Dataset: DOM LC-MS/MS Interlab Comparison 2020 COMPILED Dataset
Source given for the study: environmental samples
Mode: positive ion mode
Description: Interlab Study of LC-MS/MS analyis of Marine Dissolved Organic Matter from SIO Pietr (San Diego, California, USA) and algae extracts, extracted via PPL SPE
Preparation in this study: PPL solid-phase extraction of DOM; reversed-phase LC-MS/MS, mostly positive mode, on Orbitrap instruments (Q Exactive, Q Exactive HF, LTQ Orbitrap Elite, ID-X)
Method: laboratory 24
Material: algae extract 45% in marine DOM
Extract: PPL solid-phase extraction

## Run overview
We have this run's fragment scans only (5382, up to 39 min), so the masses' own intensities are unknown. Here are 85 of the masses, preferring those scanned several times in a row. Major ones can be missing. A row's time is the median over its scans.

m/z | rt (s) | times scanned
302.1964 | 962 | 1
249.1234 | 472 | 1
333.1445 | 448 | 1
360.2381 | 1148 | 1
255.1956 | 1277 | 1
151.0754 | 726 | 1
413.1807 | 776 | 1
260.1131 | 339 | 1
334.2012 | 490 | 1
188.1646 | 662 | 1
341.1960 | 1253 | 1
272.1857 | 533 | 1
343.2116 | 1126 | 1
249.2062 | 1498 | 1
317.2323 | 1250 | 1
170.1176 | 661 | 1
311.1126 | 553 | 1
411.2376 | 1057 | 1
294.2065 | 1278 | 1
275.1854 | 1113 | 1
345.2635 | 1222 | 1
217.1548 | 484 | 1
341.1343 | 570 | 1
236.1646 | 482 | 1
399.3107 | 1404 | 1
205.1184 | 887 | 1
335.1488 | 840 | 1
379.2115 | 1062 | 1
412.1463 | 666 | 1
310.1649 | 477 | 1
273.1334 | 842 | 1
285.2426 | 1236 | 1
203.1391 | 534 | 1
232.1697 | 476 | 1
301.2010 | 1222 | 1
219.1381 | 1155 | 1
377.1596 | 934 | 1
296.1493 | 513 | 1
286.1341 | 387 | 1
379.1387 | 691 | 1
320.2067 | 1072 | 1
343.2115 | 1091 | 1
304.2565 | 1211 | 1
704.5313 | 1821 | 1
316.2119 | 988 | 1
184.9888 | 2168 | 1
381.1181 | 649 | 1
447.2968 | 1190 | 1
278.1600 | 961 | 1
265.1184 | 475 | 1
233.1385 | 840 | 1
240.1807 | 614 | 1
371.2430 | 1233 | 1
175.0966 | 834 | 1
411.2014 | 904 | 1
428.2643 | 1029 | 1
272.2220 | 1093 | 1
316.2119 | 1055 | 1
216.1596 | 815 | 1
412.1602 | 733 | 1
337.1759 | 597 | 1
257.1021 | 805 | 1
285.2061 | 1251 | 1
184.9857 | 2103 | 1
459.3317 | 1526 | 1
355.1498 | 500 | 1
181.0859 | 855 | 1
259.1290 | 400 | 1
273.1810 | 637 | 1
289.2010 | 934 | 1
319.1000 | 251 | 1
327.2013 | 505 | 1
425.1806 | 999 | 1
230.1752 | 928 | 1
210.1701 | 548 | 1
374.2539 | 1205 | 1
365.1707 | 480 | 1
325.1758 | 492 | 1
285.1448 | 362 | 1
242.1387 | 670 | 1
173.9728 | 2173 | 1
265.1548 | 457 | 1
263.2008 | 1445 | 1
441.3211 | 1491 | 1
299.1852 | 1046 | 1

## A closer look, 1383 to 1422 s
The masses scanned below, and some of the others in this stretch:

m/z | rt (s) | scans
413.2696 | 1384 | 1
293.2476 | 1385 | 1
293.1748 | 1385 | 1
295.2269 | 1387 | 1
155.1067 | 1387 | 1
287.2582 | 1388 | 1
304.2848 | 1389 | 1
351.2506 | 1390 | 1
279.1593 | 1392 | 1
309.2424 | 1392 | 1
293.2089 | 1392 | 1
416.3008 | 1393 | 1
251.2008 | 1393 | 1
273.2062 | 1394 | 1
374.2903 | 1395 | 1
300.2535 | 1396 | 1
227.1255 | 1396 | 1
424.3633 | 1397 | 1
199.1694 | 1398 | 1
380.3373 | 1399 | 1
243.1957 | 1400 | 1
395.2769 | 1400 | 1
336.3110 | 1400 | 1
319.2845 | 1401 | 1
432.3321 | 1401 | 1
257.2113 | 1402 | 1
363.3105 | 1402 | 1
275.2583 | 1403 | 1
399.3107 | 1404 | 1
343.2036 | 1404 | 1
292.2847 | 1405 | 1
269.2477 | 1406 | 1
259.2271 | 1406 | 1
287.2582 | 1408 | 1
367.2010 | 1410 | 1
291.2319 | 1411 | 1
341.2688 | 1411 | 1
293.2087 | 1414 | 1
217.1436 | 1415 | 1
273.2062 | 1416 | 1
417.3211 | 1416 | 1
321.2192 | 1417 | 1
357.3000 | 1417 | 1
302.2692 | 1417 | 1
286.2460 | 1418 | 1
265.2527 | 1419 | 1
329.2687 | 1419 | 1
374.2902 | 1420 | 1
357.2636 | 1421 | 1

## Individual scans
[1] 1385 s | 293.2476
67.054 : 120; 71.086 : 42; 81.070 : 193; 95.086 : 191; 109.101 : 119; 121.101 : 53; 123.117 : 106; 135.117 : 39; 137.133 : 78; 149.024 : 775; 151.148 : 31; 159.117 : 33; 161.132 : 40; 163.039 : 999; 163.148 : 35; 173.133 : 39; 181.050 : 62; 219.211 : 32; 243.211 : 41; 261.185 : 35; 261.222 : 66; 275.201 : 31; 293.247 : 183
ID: The ion is C19H33O2+. Some main peaks are unassigned, so the spectrum may be mixed.

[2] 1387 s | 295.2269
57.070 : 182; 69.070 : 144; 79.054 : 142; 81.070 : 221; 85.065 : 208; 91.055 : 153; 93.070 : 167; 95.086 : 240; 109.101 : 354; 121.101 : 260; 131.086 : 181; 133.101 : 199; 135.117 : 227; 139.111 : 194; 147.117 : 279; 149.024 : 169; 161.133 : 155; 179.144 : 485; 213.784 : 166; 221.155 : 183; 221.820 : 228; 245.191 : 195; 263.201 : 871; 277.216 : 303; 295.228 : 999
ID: The ion is C18H31O3+.
Annotated peaks: 295.228: C18H31O3+ precursor; 277.216: C18H29O2+ (loss of H2O); 263.201: C17H27O2+ (loss of CH4O); 245.191: C17H25O+; 179.144: C12H19O+; 161.133: C12H17+; 147.117: C11H15+; 139.111: C9H15O+; 135.117: C10H15+; 133.101: C10H13+; 131.086: C10H11+; 121.101: C9H13+; 109.101: C8H13+; 95.086: C7H11+; 93.070: C7H9+; 91.055: C7H7+; 85.065: C5H9O+; 81.070: C6H9+; 79.054: C6H7+; 69.070: C5H9+; 57.070: C4H9+

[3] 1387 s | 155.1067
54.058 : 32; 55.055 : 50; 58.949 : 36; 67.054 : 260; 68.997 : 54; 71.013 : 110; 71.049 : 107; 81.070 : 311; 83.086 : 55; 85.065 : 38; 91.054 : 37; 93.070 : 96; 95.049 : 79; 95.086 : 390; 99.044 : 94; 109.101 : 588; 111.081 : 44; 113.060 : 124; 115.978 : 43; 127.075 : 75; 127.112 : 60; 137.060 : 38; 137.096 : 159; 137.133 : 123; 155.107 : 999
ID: The ion is C9H15O2+.
Annotated peaks: 155.107: C9H15O2+ precursor; 137.096: C9H13O+ (loss of H2O); 127.112: C8H15O+ (loss of CO); 127.075: C7H11O2+ (loss of C2H4); 113.060: C6H9O2+ (loss of C3H6); 111.081: C7H11O+ (loss of C2H4O); 109.101: C8H13+ (loss of CH2O2); 99.044: C5H7O2+ (loss of C4H8); 95.086: C7H11+ (loss of C2H4O2); 95.049: C6H7O+ (loss of C3H8O); 93.070: C7H9+ (loss of C2H6O2); 91.054: C7H7+; 85.065: C5H9O+ (loss of C4H6O); 83.086: C6H11+ (loss of C3H4O2); 81.070: C6H9+ (loss of C3H6O2); 71.049: C4H7O+ (loss of C5H8O); 71.013: C3H3O2+ (loss of C6H12); 68.997: C3HO2+ (loss of C6H14); 67.054: C5H7+ (loss of C4H8O2); 55.055: C4H7+

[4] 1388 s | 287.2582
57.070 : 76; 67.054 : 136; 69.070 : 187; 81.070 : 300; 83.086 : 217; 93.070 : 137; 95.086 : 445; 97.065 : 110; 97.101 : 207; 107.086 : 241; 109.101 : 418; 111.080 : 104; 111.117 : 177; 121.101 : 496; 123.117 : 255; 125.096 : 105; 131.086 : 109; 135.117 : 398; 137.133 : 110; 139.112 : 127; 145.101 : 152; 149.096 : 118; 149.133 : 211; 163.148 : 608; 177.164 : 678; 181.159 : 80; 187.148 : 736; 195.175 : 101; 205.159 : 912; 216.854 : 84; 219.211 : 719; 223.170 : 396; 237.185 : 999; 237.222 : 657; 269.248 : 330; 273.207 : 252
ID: Ion C17H35O3+, likely [M+H]+ of C17H34O3; structure open.
Annotated peaks: 269.248: C17H33O2+ (loss of H2O); 237.222: C16H29O+; 219.211: C16H27+; 149.133: C11H17+; 139.112: C9H15O+; 137.133: C10H17+; 135.117: C10H15+; 125.096: C8H13O+; 123.117: C9H15+; 121.101: C9H13+; 111.117: C8H15+; 111.080: C7H11O+; 109.101: C8H13+; 107.086: C8H11+; 97.101: C7H13+; 97.065: C6H9O+; 95.086: C7H11+; 93.070: C7H9+; 83.086: C6H11+; 81.070: C6H9+; 69.070: C5H9+; 67.054: C5H7+; 57.070: C4H9+

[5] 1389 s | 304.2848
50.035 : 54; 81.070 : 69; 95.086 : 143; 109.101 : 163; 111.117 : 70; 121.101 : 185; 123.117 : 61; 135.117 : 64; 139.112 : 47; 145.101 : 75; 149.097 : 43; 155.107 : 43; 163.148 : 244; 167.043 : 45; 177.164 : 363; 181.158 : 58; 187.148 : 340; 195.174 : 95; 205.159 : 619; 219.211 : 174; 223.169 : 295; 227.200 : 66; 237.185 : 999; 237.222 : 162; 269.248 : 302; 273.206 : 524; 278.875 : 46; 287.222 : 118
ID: Elutes with scan 4, and together they fit one molecule, C17H34O3, as [M+H]+ there and [M+NH4]+ here. The ion is then C17H38NO3+.

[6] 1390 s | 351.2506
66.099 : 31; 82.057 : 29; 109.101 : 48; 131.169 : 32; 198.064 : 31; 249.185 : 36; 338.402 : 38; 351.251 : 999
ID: Ion formula probably C19H36NaO4+. This ion alone may not settle the call.

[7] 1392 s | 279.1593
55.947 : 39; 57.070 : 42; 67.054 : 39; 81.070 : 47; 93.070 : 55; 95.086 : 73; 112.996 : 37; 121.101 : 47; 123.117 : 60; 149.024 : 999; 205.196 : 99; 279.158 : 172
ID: Ion C16H23O4+, likely [M+H]+ of C16H22O4; structure open.
Annotated peaks: 279.158: C16H23O4+ precursor; 149.024: C8H5O3+; 123.117: C9H15+; 121.101: C9H13+; 95.086: C7H11+; 93.070: C7H9+; 81.070: C6H9+; 57.070: C4H9+

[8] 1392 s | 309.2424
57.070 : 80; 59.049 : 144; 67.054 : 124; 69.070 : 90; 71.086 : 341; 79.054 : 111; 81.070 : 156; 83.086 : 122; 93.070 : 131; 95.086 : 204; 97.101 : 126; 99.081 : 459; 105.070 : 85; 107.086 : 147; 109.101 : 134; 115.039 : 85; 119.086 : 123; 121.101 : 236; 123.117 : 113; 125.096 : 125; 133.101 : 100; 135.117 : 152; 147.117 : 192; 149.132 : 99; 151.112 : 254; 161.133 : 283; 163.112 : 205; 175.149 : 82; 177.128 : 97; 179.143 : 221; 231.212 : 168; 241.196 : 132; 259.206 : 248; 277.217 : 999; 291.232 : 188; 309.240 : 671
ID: Probably FA 18:3;O methyl ester, C19H32O3, as [M+H]+.
Annotated peaks: 309.240: C19H33O3+ precursor; 291.232: C19H31O2+ (loss of H2O); 277.217: C18H29O2+ (loss of CH4O); 259.206: C18H27O+; 241.196: C18H25+; 231.212: C17H27+ (loss of C2H6O3); 179.143: C12H19O+; 177.128: C12H17O+; 175.149: C13H19+; 163.112: C11H15O+; 161.133: C12H17+; 151.112: C10H15O+; 149.132: C11H17+; 147.117: C11H15+; 135.117: C10H15+; 133.101: C10H13+; 125.096: C8H13O+; 123.117: C9H15+; 121.101: C9H13+; 119.086: C9H11+; 115.039: C5H7O3+; 109.101: C8H13+; 107.086: C8H11+; 105.070: C8H9+; 99.081: C6H11O+; 97.101: C7H13+; 95.086: C7H11+; 93.070: C7H9+; 83.086: C6H11+; 81.070: C6H9+; 79.054: C6H7+; 71.086: C5H11+; 69.070: C5H9+; 67.054: C5H7+; 59.049: C3H7O+; 57.070: C4H9+

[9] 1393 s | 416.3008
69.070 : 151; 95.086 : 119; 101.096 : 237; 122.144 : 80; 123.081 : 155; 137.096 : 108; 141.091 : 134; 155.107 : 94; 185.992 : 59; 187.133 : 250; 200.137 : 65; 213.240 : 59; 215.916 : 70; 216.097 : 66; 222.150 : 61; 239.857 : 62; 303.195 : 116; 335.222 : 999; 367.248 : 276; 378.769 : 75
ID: Ion C22H42NO6+, likely [M+NH4]+ of C22H38O6; structure open.
Annotated peaks: 367.248: C21H35O5+; 335.222: C20H31O4+; 303.195: C19H27O3+; 222.150: C13H20NO2+; 187.133: C10H19O3+; 155.107: C9H15O2+; 141.091: C8H13O2+; 137.096: C9H13O+; 123.081: C8H11O+; 101.096: C6H13O+; 95.086: C7H11+; 69.070: C5H9+

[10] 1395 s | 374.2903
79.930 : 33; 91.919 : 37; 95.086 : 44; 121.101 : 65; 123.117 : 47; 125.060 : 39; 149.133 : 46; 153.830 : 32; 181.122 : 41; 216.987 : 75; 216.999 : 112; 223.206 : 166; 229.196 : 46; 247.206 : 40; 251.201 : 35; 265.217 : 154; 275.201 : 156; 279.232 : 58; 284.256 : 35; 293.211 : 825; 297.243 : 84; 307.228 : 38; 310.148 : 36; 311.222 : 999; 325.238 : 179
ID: Ion C20H40NO5+, likely [M+NH4]+ of C20H36O5; structure open.
Annotated peaks: 325.238: C19H33O4+; 311.222: C18H31O4+; 297.243: C18H33O3+ (loss of C2H7NO2); 293.211: C18H29O3+; 279.232: C18H31O2+; 275.201: C18H27O2+; 265.217: C17H29O2+; 247.206: C17H27O+; 223.206: C15H27O+; 181.122: C11H17O2+; 149.133: C11H17+; 123.117: C9H15+; 121.101: C9H13+; 95.086: C7H11+

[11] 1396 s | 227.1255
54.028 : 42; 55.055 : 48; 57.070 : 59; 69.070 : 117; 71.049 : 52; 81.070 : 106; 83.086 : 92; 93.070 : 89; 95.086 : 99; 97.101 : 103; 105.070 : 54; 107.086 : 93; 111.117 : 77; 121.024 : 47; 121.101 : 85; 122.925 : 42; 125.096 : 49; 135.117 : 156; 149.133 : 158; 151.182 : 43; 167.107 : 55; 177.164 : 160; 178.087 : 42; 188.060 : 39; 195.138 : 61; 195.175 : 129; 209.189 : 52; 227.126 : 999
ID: Ion C10H20NaO4+, likely [M+Na]+ of C10H20O4; structure open.
Annotated peaks: 227.126: C10H20NaO4+ precursor; 167.107: C10H15O2+; 135.117: C10H15+; 125.096: C8H13O+; 121.101: C9H13+; 111.117: C8H15+; 107.086: C8H11+; 105.070: C8H9+; 97.101: C7H13+; 95.086: C7H11+; 93.070: C7H9+; 83.086: C6H11+; 81.070: C6H9+; 71.049: C4H7O+; 69.070: C5H9+; 57.070: C4H9+; 55.055: C4H7+

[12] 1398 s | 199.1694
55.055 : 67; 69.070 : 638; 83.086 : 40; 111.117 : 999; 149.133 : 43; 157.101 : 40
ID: The ion is C12H23O2+.
Ranked candidates for C12H24O3 [M+H-H2O]+: 0.16 CC(C)C(=O)OCC(C)(C)C(O)C(C)C; 0.84 other
Annotated peaks: 149.133: C11H17+; 111.117: C8H15+ (loss of C4H8O2); 69.070: C5H9+; 55.055: C4H7+

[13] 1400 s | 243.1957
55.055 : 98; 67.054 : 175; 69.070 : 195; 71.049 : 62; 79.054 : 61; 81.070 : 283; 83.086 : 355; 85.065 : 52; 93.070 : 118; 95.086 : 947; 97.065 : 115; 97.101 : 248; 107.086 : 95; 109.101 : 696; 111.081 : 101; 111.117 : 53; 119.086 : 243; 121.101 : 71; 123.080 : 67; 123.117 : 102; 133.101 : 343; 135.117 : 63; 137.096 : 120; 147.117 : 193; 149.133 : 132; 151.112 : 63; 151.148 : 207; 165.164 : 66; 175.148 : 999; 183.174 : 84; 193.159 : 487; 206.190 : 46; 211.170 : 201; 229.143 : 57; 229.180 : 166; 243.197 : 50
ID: Ion C14H27O3+, likely [M+H]+ of C14H26O3; structure open.
Ranked candidates for C14H26O3 [M+H]+: 0.09 methyl 8-oxotridecanoate, CCCCCC(=O)CCCCCCC(=O)OC; 0.04 methyl 12-oxotridecanoate, COC(=O)CCCCCCCCCCC(C)=O; 0.04 methyl 9-oxotridecanoate, CCCCC(=O)CCCCCCCC(=O)OC; 0.83 other
Annotated peaks: 243.197: C14H27O3+ precursor; 229.180: C13H25O3+ (loss of CH2); 211.170: C13H23O2+ (loss of CH4O); 193.159: C13H21O+; 183.174: C12H23O+ (loss of C2H4O2); 175.148: C13H19+; 165.164: C12H21+ (loss of C2H6O3); 151.148: C11H19+ (loss of C3H8O3); 149.133: C11H17+; 147.117: C11H15+; 133.101: C10H13+; 123.117: C9H15+; 123.080: C8H11O+; 121.101: C9H13+; 119.086: C9H11+; 111.117: C8H15+; 111.081: C7H11O+; 109.101: C8H13+; 107.086: C8H11+; 97.101: C7H13+; 97.065: C6H9O+; 95.086: C7H11+; 93.070: C7H9+; 85.065: C5H9O+; 83.086: C6H11+; 81.070: C6H9+; 79.054: C6H7+; 71.049: C4H7O+; 69.070: C5H9+; 67.054: C5H7+; 55.055: C4H7+

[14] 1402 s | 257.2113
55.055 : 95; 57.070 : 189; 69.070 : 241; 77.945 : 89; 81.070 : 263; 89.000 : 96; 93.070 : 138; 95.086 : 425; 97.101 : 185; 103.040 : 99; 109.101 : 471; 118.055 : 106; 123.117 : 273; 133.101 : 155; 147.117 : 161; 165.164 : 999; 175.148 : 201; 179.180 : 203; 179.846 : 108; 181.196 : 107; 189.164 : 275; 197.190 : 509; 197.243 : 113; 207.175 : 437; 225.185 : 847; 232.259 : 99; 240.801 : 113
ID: Ion C15H29O3+, likely [M+H]+ of C15H28O3; structure open.
Annotated peaks: 225.185: C14H25O2+ (loss of CH4O); 207.175: C14H23O+; 197.190: C13H25O+ (loss of C2H4O2); 189.164: C14H21+; 181.196: C13H25+ (loss of C2H4O3); 179.180: C13H23+ (loss of C2H6O3); 175.148: C13H19+; 165.164: C12H21+ (loss of C3H8O3); 133.101: C10H13+; 123.117: C9H15+; 109.101: C8H13+; 97.101: C7H13+; 95.086: C7H11+; 93.070: C7H9+; 81.070: C6H9+; 69.070: C5H9+; 57.070: C4H9+; 55.055: C4H7+

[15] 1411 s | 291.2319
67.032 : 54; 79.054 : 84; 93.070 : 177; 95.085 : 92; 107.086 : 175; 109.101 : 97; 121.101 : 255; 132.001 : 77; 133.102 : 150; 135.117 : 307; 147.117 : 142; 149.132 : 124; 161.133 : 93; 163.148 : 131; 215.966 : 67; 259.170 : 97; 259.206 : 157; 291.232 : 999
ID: The ion is C19H31O2+.
Annotated peaks: 291.232: C19H31O2+ precursor; 259.206: C18H27O+ (loss of CH4O); 163.148: C12H19+; 161.133: C12H17+; 149.132: C11H17+; 147.117: C11H15+; 135.117: C10H15+; 133.102: C10H13+; 121.101: C9H13+; 109.101: C8H13+; 107.086: C8H11+; 95.085: C7H11+; 93.070: C7H9+; 79.054: C6H7+

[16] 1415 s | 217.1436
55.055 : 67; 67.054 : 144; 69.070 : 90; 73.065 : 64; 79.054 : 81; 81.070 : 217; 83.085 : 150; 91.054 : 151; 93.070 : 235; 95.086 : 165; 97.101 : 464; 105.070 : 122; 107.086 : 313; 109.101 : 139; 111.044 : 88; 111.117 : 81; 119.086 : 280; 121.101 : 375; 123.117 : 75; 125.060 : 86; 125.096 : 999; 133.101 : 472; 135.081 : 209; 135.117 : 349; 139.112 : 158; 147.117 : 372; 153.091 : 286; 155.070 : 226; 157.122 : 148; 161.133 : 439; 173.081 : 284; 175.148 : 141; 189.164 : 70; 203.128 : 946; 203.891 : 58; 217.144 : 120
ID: Ion C11H21O4+, likely [M+H]+ of C11H20O4; structure open.
Annotated peaks: 217.144: C11H21O4+ precursor; 203.128: C10H19O4+ (loss of CH2); 173.081: C8H13O4+ (loss of C3H8); 157.122: C9H17O2+ (loss of C2H4O2); 155.070: C8H11O3+; 153.091: C9H13O2+; 139.112: C9H15O+ (loss of C2H6O3); 135.117: C10H15+; 135.081: C9H11O+; 133.101: C10H13+; 125.096: C8H13O+ (loss of C3H8O3); 123.117: C9H15+ (loss of C2H6O4); 121.101: C9H13+; 119.086: C9H11+; 111.117: C8H15+; 111.044: C6H7O2+; 109.101: C8H13+; 107.086: C8H11+; 105.070: C8H9+; 97.101: C7H13+; 95.086: C7H11+; 93.070: C7H9+; 91.054: C7H7+; 83.085: C6H11+; 81.070: C6H9+; 79.054: C6H7+; 73.065: C4H9O+; 69.070: C5H9+; 67.054: C5H7+; 55.055: C4H7+

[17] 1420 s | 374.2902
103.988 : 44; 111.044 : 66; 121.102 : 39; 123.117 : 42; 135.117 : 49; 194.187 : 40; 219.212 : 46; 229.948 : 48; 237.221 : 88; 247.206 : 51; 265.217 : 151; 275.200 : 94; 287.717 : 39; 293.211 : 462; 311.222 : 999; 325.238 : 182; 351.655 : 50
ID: The ion is C20H40NO5+.
Annotated peaks: 325.238: C19H33O4+; 311.222: C18H31O4+; 293.211: C18H29O3+; 275.200: C18H27O2+; 265.217: C17H29O2+; 247.206: C17H27O+; 237.221: C16H29O+; 135.117: C10H15+; 123.117: C9H15+; 111.044: C6H7O2+

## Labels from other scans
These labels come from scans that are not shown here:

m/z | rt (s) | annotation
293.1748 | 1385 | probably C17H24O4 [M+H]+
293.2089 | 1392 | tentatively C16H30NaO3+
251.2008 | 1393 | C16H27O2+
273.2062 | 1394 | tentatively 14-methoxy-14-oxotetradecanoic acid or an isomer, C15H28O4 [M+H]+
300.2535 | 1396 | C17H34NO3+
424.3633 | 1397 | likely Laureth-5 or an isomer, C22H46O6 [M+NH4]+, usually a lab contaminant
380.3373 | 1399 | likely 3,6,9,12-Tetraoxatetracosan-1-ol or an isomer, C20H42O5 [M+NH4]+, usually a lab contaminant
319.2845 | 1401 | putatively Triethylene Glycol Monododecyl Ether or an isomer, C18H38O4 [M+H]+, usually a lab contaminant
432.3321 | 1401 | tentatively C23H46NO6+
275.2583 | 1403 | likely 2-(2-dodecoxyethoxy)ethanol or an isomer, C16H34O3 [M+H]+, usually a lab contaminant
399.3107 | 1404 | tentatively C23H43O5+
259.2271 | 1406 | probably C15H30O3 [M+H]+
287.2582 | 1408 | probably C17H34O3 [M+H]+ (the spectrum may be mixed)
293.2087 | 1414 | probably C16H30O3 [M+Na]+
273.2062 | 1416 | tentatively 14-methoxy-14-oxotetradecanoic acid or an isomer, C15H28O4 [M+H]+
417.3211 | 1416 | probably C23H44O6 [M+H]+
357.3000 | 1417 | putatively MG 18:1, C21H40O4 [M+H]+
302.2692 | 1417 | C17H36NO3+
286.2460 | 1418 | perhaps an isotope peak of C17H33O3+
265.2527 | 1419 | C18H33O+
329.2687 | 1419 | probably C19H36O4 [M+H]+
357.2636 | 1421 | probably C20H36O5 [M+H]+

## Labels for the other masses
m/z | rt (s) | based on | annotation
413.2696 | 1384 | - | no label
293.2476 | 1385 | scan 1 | probably C19H33O2+ (the spectrum may be mixed)
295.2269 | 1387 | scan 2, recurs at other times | C18H31O3+ (perhaps background, or a peak's tail)
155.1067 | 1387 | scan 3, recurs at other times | C9H15O2+ (perhaps background, or a peak's tail)
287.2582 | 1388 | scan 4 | probably C17H34O3 [M+H]+
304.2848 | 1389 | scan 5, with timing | probably [M+NH4]+ of the molecule that gives 287.2582 (C17H34O3)
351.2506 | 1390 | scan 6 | tentatively C19H36NaO4+
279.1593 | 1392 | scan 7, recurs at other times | probably C16H22O4 [M+H]+ (perhaps background, or a peak's tail)
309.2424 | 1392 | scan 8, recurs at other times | likely FA 18:3;O methyl ester, C19H32O3 [M+H]+ (perhaps background, or a peak's tail)
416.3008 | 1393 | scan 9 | probably C22H38O6 [M+NH4]+
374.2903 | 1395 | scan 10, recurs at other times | probably C20H36O5 [M+NH4]+ (perhaps background, or a peak's tail)
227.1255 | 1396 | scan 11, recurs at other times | probably C10H20O4 [M+Na]+ (perhaps background, or a peak's tail)
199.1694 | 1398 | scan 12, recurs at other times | C12H23O2+ (perhaps background, or a peak's tail)
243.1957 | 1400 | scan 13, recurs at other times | probably C14H26O3 [M+H]+ (perhaps background, or a peak's tail)
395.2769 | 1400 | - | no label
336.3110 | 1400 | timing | probably [M+NH4]+ of the molecule that gives 319.2845 (putatively Triethylene Glycol Monododecyl Ether or an isomer), usually a lab contaminant
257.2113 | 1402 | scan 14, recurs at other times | probably C15H28O3 [M+H]+ (perhaps background, or a peak's tail)
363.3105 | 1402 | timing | probably [M+H]+ of the molecule that gives 380.3373 (likely 3,6,9,12-Tetraoxatetracosan-1-ol or an isomer), usually a lab contaminant
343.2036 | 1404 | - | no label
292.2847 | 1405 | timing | probably [M+NH4]+ of the molecule that gives 275.2583 (likely 2-(2-dodecoxyethoxy)ethanol or an isomer), usually a lab contaminant
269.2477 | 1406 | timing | probably [M+H-H2O]+ of the molecule that gives 287.2582 (C17H34O3)
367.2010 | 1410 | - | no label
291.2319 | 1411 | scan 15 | C19H31O2+
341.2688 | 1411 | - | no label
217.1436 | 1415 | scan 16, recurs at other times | probably C11H20O4 [M+H]+ (perhaps background, or a peak's tail)
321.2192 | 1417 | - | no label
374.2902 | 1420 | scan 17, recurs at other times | C20H40NO5+ (perhaps background, or a peak's tail)

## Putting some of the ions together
- At 1388 s, 2 masses probably come from one molecule, C17H34O3: 287.2582 [M+H]+ and 304.2848 [M+NH4]+.
- At 1399 s, 2 masses probably come from one molecule, likely 3,6,9,12-Tetraoxatetracosan-1-ol or an isomer (C20H42O5), usually a lab contaminant: 380.3373 [M+NH4]+ and 363.3105 [M+H]+.
- At 1401 s, 2 masses probably come from one molecule, putatively Triethylene Glycol Monododecyl Ether or an isomer (C18H38O4), usually a lab contaminant: 319.2845 [M+H]+ and 336.3110 [M+NH4]+.
- At 1403 s, 2 masses probably come from one molecule, likely 2-(2-dodecoxyethoxy)ethanol or an isomer (C16H34O3), usually a lab contaminant: 275.2583 [M+H]+ and 292.2847 [M+NH4]+.
- At 1408 s, 2 masses probably come from one molecule, C17H34O3: 287.2582 [M+H]+ and 269.2477 [M+H-H2O]+.